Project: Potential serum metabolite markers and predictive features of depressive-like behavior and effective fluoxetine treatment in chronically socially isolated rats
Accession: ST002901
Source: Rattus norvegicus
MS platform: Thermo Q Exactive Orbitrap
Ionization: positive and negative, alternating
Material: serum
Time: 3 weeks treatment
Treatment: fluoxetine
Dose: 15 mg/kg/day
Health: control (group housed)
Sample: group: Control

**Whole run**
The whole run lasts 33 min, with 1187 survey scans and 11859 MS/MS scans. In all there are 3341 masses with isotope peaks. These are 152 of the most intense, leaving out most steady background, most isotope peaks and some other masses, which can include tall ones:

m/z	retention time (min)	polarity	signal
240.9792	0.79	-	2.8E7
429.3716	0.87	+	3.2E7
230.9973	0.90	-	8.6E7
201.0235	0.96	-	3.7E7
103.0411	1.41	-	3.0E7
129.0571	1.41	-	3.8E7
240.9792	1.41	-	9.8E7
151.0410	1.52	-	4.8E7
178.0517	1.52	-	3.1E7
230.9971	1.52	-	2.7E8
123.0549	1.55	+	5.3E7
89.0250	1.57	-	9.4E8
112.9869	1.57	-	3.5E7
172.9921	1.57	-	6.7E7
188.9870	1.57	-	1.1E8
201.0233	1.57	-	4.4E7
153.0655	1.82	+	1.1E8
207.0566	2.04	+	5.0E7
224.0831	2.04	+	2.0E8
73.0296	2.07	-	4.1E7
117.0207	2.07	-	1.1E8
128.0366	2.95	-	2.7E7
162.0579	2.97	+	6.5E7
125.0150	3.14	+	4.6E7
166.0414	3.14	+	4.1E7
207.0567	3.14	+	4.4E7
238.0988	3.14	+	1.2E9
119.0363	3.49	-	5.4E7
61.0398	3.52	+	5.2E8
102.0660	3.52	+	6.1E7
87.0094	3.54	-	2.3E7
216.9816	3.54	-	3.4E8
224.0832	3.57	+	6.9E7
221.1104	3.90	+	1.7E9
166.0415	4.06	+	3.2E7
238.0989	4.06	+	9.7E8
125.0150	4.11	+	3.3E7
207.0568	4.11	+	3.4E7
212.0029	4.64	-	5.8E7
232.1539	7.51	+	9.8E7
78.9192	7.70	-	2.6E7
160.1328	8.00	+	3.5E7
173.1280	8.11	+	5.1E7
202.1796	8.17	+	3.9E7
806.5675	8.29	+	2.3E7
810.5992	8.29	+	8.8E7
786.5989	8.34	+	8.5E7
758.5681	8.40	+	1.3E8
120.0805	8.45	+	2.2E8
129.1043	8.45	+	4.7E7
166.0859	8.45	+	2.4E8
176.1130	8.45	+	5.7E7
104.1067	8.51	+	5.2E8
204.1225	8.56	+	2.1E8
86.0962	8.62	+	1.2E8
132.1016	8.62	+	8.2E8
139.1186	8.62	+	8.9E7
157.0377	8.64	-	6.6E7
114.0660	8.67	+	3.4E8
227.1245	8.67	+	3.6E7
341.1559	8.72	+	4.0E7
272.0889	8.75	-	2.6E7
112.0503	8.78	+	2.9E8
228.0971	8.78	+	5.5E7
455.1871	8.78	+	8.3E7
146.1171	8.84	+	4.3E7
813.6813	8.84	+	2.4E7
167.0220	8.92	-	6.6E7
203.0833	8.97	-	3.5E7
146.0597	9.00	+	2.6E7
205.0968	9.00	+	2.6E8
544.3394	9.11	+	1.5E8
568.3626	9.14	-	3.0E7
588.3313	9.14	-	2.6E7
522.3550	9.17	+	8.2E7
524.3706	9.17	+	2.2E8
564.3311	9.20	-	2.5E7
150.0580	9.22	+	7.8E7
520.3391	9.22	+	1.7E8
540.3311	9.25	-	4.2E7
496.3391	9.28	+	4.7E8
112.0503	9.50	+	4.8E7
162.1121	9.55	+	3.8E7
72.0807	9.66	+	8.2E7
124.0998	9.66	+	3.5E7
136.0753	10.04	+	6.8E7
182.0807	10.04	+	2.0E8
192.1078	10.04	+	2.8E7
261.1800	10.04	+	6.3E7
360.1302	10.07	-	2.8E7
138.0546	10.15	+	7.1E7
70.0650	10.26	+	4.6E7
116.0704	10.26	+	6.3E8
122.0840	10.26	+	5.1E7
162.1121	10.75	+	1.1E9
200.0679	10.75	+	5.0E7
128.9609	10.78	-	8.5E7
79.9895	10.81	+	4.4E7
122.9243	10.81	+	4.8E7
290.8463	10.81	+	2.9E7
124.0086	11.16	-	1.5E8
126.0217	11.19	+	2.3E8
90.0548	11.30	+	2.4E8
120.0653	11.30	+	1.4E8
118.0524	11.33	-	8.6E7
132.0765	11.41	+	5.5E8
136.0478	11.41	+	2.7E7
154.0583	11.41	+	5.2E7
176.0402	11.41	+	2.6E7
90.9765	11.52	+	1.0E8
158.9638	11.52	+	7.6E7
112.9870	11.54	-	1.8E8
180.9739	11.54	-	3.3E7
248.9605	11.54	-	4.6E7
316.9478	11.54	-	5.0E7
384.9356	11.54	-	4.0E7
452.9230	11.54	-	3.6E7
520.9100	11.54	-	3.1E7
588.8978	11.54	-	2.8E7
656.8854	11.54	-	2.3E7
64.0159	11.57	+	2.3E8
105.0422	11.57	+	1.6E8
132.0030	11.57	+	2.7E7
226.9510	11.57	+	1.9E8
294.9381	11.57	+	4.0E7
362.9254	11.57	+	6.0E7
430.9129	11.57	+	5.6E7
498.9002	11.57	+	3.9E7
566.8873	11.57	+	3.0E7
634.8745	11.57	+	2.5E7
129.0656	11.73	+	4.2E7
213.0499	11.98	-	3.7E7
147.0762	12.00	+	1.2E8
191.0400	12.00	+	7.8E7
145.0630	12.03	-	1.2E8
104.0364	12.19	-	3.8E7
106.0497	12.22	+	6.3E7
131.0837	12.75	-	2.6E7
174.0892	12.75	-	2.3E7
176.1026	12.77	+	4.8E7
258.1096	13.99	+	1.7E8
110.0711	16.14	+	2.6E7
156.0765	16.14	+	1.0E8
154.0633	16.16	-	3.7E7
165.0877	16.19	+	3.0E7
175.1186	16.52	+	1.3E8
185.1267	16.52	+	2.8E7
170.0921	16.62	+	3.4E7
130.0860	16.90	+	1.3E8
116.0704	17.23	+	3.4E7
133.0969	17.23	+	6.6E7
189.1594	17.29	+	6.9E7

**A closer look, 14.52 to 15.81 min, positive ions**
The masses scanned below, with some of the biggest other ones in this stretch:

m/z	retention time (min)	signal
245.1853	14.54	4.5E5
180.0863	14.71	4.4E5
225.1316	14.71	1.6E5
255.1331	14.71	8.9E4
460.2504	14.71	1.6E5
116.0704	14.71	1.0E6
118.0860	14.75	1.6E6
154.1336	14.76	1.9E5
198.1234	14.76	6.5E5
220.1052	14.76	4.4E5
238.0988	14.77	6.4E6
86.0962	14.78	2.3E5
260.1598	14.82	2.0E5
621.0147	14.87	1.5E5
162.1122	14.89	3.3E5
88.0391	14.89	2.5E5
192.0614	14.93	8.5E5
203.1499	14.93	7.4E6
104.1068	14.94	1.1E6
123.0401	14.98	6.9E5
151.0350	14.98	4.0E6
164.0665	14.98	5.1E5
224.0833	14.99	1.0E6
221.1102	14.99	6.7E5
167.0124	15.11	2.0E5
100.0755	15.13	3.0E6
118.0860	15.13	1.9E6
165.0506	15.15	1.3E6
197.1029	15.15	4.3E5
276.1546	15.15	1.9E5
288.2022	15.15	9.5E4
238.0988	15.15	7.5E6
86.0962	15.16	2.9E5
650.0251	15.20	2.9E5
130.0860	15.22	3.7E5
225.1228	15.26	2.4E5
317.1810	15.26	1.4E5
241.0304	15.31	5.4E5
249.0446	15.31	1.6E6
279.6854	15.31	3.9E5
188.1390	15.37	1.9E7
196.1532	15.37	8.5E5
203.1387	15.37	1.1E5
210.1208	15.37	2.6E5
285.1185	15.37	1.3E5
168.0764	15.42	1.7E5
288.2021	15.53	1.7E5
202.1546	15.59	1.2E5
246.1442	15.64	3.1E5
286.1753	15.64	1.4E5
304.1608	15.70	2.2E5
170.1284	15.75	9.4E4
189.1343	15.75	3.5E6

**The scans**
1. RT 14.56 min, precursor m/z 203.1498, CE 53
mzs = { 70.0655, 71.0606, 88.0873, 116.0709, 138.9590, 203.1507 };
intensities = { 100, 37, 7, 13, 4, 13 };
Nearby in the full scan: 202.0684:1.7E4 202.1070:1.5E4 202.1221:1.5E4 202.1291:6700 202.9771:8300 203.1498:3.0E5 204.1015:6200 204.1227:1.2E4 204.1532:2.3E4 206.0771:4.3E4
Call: Ion C8H19N4O2+, likely [M+H]+ of C8H18N4O2; structure open. Likely class: Carboxylic acids and derivatives.
Peak formulas, by exact mass: 70.0655 = C4H8N+ | 71.0606 = C3H7N2+ | 88.0873 = C3H10N3+ | 116.0709 = C5H10NO2+ (loss of C3H9N3) | 203.1507 = C8H19N4O2+ precursor
Candidates for C8H18N4O2 [M+H]+, with the chance of each: 0.26 Symmetric dimethylarginine, CN=C(NC)NCCCC(N)C(=O)O | 0.06 C[N+](C)=C(N)NCCCC(N)C(=O)[O-] | 0.68 something else

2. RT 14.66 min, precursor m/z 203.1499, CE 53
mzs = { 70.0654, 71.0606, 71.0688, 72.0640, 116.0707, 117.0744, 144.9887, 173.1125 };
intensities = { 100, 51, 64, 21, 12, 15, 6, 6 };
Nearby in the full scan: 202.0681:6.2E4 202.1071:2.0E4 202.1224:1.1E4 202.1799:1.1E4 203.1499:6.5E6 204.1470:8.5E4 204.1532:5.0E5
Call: Ion C8H19N4O2+, likely [M+H]+ of C8H18N4O2; structure open. Likely class: Carboxylic acids and derivatives.
Peak formulas, by exact mass: 70.0654 = C4H8N+ | 71.0606 = C3H7N2+ | 116.0707 = C5H10NO2+ (loss of C3H9N3)
Candidates for C8H18N4O2 [M+H]+, with the chance of each: 0.38 Symmetric dimethylarginine, CN=C(NC)NCCCC(N)C(=O)O | 0.05 C[N+](C)=C(N)NCCCC(N)C(=O)[O-] | 0.57 something else

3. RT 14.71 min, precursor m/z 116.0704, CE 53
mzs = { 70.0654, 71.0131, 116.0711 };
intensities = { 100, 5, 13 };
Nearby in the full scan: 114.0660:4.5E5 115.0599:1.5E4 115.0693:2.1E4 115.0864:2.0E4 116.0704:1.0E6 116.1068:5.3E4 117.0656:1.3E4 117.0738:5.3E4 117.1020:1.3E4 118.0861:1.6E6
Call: Ion C5H10NO2+, likely [M+H]+ of C5H9NO2; structure open. Likely class: Carboxylic acids and derivatives.
Peak formulas, by exact mass: 70.0654 = C4H8N+ (loss of CH2O2) | 71.0131 = C3H3O2+ (loss of C2H7N) | 116.0711 = C5H10NO2+ precursor
Candidates for C5H9NO2 [M+H]+, with the chance of each: 0.45 Proline, O=C(O)C1CCCN1 | 0.55 something else

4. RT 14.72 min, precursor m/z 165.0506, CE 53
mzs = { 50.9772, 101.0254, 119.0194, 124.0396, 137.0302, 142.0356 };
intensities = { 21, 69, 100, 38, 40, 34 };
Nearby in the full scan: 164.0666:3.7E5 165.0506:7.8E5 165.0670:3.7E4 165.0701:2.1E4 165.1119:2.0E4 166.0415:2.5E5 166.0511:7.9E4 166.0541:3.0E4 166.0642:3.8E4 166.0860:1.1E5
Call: Likely magnesium adduct ion: MgC6H9N2O2+. A better scan would help confirm this.

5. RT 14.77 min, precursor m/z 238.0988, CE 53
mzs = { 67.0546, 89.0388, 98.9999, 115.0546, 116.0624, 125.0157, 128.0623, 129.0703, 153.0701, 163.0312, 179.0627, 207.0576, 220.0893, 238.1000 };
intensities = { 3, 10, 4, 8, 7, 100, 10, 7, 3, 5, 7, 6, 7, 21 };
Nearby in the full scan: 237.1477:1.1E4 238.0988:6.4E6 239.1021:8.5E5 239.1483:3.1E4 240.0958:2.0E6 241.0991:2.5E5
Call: Level 2: Ketamine | C13H16ClNO | [M+H]+ | CNC1(c2ccccc2Cl)CCCCC1=O.
Peak formulas, by exact mass: 67.0546 = C5H7+ | 89.0388 = C7H5+ | 98.9999 = C5H4Cl+ | 115.0546 = C9H7+ | 125.0157 = C7H6Cl+ chlorobenzyl | 128.0623 = C10H8+• | 129.0703 = C10H9+ | 163.0312 = C10H8Cl+ (loss of C3H9NO) | 238.1000 = C13H17ClNO+ precursor

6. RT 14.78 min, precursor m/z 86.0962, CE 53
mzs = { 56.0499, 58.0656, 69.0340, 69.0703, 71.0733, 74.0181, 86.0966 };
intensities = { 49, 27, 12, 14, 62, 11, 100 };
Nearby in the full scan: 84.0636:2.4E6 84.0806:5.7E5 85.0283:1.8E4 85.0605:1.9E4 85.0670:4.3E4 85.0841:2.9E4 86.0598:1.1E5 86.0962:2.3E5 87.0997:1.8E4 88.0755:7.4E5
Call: The ion is C5H12N+. Likely class: Organonitrogen compounds.
Peak formulas, by exact mass: 56.0499 = C3H6N+ (loss of C2H6) | 58.0656 = C3H8N+ (loss of C2H4) | 69.0703 = C5H9+ (loss of NH3) | 86.0966 = C5H12N+ precursor

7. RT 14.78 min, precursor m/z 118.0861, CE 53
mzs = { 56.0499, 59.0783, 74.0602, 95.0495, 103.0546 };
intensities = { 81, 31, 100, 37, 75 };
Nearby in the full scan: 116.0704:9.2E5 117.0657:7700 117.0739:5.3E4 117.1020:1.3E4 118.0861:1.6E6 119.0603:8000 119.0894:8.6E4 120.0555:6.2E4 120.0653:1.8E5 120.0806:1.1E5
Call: The ion is C5H12NO2+.
Peak formulas, by exact mass: 56.0499 = C3H6N+ (loss of C2H6O2) | 74.0602 = C3H8NO+ (loss of C2H4O)

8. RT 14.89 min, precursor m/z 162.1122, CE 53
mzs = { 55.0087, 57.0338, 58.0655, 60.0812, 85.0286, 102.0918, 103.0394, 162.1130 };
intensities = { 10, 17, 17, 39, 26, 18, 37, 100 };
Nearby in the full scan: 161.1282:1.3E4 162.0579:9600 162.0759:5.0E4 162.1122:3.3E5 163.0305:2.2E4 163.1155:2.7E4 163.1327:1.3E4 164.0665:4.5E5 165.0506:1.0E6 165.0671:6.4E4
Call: The ion is C7H16NO3+. Likely class: Organonitrogen compounds.
Peak formulas, by exact mass: 57.0338 = C3H5O+ | 58.0655 = C3H8N+ | 60.0812 = C3H10N+ | 85.0286 = C4H5O2+ | 102.0918 = C5H12NO+ (loss of C2H4O2) | 103.0394 = C4H7O3+ (loss of C3H9N) | 162.1130 = C7H16NO3+ precursor

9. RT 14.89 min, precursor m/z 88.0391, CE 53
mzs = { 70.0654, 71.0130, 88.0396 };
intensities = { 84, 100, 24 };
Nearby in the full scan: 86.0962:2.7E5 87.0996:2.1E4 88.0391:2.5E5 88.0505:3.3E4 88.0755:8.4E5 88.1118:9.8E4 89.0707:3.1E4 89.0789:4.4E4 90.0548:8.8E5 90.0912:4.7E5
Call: The ion is C3H6NO2+.
Peak formulas, by exact mass: 71.0130 = C3H3O2+ (loss of NH3) | 88.0396 = C3H6NO2+ precursor

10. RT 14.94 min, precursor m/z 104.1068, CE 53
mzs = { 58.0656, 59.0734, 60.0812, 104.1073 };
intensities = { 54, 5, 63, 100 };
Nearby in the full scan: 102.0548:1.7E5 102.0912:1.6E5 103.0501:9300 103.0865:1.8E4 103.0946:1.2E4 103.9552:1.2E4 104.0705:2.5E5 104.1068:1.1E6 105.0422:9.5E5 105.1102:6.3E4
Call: C5H14NO, seen as [M]+; assigned to Choline, C[N+](C)(C)CCO.
Peak formulas, by exact mass: 58.0656 = C3H8N+ dimethyliminium | 60.0812 = C3H10N+ protonated trimethylamine | 104.1073 = C5H14NO+ precursor
Candidates for C5H14NO [M]+, with the chance of each: 0.92 Choline, C[N+](C)(C)CCO | 0.08 something else

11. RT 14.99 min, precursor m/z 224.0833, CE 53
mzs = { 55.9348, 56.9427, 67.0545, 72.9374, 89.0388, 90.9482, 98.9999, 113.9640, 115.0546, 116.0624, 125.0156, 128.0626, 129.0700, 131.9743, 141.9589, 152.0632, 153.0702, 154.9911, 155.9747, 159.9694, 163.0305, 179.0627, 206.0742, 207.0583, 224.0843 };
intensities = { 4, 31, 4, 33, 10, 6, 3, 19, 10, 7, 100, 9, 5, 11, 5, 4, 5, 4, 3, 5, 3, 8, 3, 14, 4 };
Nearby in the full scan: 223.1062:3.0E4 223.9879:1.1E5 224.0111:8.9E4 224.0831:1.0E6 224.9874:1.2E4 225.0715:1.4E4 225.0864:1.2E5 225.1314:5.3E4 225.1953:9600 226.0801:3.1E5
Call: The ion is C12H15ClNO+. Likely class: Benzene and substituted derivatives.
Peak formulas, by exact mass: 67.0545 = C5H7+ | 89.0388 = C7H5+ | 115.0546 = C9H7+ | 125.0156 = C7H6Cl+ (loss of C5H9NO) | 129.0700 = C10H9+ (loss of C2H6ClNO) | 179.0627 = C11H12Cl+ (loss of CH3NO) | 207.0583 = C12H12ClO+ (loss of NH3) | 224.0843 = C12H15ClNO+ precursor

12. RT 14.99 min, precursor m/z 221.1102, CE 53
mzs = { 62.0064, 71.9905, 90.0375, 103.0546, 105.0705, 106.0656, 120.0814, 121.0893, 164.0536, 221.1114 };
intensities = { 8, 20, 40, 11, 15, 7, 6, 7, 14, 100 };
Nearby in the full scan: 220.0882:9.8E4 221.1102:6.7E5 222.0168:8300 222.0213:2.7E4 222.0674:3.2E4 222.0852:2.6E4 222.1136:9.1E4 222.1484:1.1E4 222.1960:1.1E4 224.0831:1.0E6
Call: Xylazine, C12H16N2S, [M+H]+, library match (level 2). SMILES c1(C)cccc(C)c1NC1=NCCCS1. (Benzene and substituted derivatives).
Peak formulas, by exact mass: 62.0064 = CH4NS+ | 71.9905 = C2H2NS+ | 90.0375 = C3H8NS+ | 103.0546 = C8H7+ | 105.0705 = C8H9+ (piece *c1c(C)cccc1C) | 106.0656 = C7H8N+ | 120.0814 = C8H10N+ (piece *Nc1c(C)cccc1C) | 121.0893 = C8H11N+• | 164.0536 = C9H10NS+ (loss of C3H7N) | 221.1114 = C12H17N2S+ precursor

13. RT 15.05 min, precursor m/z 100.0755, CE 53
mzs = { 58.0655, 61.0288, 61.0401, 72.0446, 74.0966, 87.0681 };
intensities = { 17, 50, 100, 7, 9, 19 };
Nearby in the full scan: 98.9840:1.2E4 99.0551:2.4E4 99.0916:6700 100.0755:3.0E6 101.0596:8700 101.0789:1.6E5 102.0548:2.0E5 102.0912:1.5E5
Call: The ion is C5H10NO+. Much of the strong signal is not assigned to this ion.

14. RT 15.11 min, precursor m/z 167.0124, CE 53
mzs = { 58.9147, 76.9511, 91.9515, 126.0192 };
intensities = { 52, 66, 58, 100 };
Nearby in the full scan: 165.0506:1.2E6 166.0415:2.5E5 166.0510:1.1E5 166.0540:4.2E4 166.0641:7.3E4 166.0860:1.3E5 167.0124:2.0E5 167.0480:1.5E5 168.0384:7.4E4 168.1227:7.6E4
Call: Reads as inorganic or metal-containing ion. The spectrum may be mixed.

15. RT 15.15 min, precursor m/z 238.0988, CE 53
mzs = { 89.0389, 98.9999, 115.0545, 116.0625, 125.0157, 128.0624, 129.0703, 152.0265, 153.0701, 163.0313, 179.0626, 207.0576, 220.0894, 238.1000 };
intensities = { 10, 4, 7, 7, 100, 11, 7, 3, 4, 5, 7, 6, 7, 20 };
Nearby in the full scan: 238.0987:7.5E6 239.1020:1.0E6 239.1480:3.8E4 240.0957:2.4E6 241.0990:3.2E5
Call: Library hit: Ketamine; C13H16ClNO; [M+H]+; Clc1ccccc1C1(NC)CCCCC1=O.
Peak formulas, by exact mass: 89.0389 = C7H5+ | 98.9999 = C5H4Cl+ | 115.0545 = C9H7+ | 125.0157 = C7H6Cl+ chlorobenzyl | 128.0624 = C10H8+• | 129.0703 = C10H9+ | 152.0265 = C8H7ClN+ (loss of C5H10O) | 163.0313 = C10H8Cl+ (loss of C3H9NO) | 238.1000 = C13H17ClNO+ precursor

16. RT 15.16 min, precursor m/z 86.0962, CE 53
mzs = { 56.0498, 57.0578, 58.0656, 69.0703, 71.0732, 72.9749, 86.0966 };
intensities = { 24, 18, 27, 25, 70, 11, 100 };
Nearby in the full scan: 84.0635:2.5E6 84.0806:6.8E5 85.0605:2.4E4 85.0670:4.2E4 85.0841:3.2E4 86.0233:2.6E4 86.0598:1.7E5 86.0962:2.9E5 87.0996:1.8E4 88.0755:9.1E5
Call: The ion is C5H12N+. May be an in-source fragment.
Peak formulas, by exact mass: 56.0498 = C3H6N+ (loss of C2H6) | 58.0656 = C3H8N+ (loss of C2H4) | 69.0703 = C5H9+ (loss of NH3) | 86.0966 = C5H12N+ precursor

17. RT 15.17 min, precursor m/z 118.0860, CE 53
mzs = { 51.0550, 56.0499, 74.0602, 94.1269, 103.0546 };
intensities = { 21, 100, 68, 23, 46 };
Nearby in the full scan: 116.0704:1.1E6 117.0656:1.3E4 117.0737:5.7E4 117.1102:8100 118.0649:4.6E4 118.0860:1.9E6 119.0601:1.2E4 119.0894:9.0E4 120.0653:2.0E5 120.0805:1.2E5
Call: The ion is C5H12NO2+.
Peak formulas, by exact mass: 56.0499 = C3H6N+ (loss of C2H6O2) | 74.0602 = C3H8NO+ (loss of C2H4O)

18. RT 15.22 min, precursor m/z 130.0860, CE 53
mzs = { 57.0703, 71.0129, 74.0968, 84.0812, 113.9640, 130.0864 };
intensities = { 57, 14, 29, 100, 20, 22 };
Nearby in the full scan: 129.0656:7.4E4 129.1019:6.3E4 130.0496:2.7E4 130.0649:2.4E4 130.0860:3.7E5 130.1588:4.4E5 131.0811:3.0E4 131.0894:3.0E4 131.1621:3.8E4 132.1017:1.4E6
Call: The ion is C6H12NO2+. May be an in-source fragment.
Peak formulas, by exact mass: 57.0703 = C4H9+ (loss of C2H3NO2) | 71.0129 = C3H3O2+ (loss of C3H9N) | 74.0968 = C4H12N+ (loss of C2O2) | 84.0812 = C5H10N+ (loss of CH2O2) | 130.0864 = C6H12NO2+ precursor

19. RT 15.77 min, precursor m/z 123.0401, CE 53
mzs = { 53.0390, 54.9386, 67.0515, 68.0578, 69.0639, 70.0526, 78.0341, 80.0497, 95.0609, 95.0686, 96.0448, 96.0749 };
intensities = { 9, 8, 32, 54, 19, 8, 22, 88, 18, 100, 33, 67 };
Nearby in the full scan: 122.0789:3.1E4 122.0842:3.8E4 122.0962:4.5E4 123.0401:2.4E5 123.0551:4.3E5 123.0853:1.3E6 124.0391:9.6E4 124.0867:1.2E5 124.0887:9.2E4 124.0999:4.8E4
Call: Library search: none. Formula: undetermined. The spectrum may be mixed.

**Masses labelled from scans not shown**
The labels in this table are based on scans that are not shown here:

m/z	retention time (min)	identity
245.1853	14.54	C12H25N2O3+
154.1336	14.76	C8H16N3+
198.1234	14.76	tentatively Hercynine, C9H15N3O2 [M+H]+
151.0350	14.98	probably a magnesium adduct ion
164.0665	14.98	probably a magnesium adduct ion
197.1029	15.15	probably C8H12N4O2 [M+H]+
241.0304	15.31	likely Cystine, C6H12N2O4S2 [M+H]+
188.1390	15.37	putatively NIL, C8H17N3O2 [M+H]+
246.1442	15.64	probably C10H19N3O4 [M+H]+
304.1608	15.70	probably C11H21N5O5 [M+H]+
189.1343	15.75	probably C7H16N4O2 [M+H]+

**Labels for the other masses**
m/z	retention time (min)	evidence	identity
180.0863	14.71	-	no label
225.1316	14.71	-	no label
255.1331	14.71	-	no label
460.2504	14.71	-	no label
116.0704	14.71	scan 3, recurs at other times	probably C5H9NO2 [M+H]+ (perhaps background, or a peak's tail)
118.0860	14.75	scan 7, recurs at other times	C5H12NO2+ (perhaps background, or a peak's tail)
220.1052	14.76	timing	probably [M+Na]+ of the molecule that gives 198.1234 (tentatively Hercynine)
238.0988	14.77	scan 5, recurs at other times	putatively Ketamine, C13H16ClNO [M+H]+ (perhaps background, or a peak's tail)
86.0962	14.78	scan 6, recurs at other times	C5H12N+ (perhaps background, or a peak's tail)
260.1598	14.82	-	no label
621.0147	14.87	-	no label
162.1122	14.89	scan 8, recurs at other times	C7H16NO3+ (perhaps background, or a peak's tail)
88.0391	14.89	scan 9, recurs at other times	C3H6NO2+ (perhaps background, or a peak's tail)
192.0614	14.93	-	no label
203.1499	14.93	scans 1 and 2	probably C8H18N4O2 [M+H]+
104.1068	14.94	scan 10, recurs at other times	Choline, C5H14NO [M]+ (perhaps background, or a peak's tail)
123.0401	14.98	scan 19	no label
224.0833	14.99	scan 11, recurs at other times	C12H15ClNO+ (perhaps background, or a peak's tail)
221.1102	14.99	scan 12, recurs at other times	putatively Xylazine, C12H16N2S [M+H]+ (perhaps background, or a peak's tail)
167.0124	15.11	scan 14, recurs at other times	probably an inorganic or metal-containing ion (perhaps background, or a peak's tail)
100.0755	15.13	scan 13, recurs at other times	probably C5H10NO+ (the spectrum may be mixed) (perhaps background, or a peak's tail)
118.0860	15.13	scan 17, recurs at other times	C5H12NO2+ (perhaps background, or a peak's tail)
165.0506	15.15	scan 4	probably a magnesium adduct ion
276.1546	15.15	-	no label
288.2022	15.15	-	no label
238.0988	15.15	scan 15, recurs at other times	putatively Ketamine, C13H16ClNO [M+H]+ (perhaps background, or a peak's tail)
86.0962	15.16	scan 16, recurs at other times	C5H12N+ (perhaps background, or a peak's tail)
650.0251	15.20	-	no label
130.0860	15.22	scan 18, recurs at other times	C6H12NO2+ (perhaps background, or a peak's tail)
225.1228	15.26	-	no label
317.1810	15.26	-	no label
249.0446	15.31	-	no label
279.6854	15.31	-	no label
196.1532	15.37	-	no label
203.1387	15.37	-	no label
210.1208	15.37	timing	probably [M+Na]+ of the molecule that gives 188.1390 (putatively NIL)
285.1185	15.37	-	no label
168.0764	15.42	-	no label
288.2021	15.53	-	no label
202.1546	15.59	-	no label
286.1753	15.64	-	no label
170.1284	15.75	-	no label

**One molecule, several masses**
- At 14.76 min, 2 masses probably come from one molecule, tentatively Hercynine (C9H15N3O2): 198.1234 [M+H]+ and 220.1052 [M+Na]+.
- At 15.37 min, 2 masses probably come from one molecule, putatively NIL (C8H17N3O2): 188.1390 [M+H]+ and 210.1208 [M+Na]+.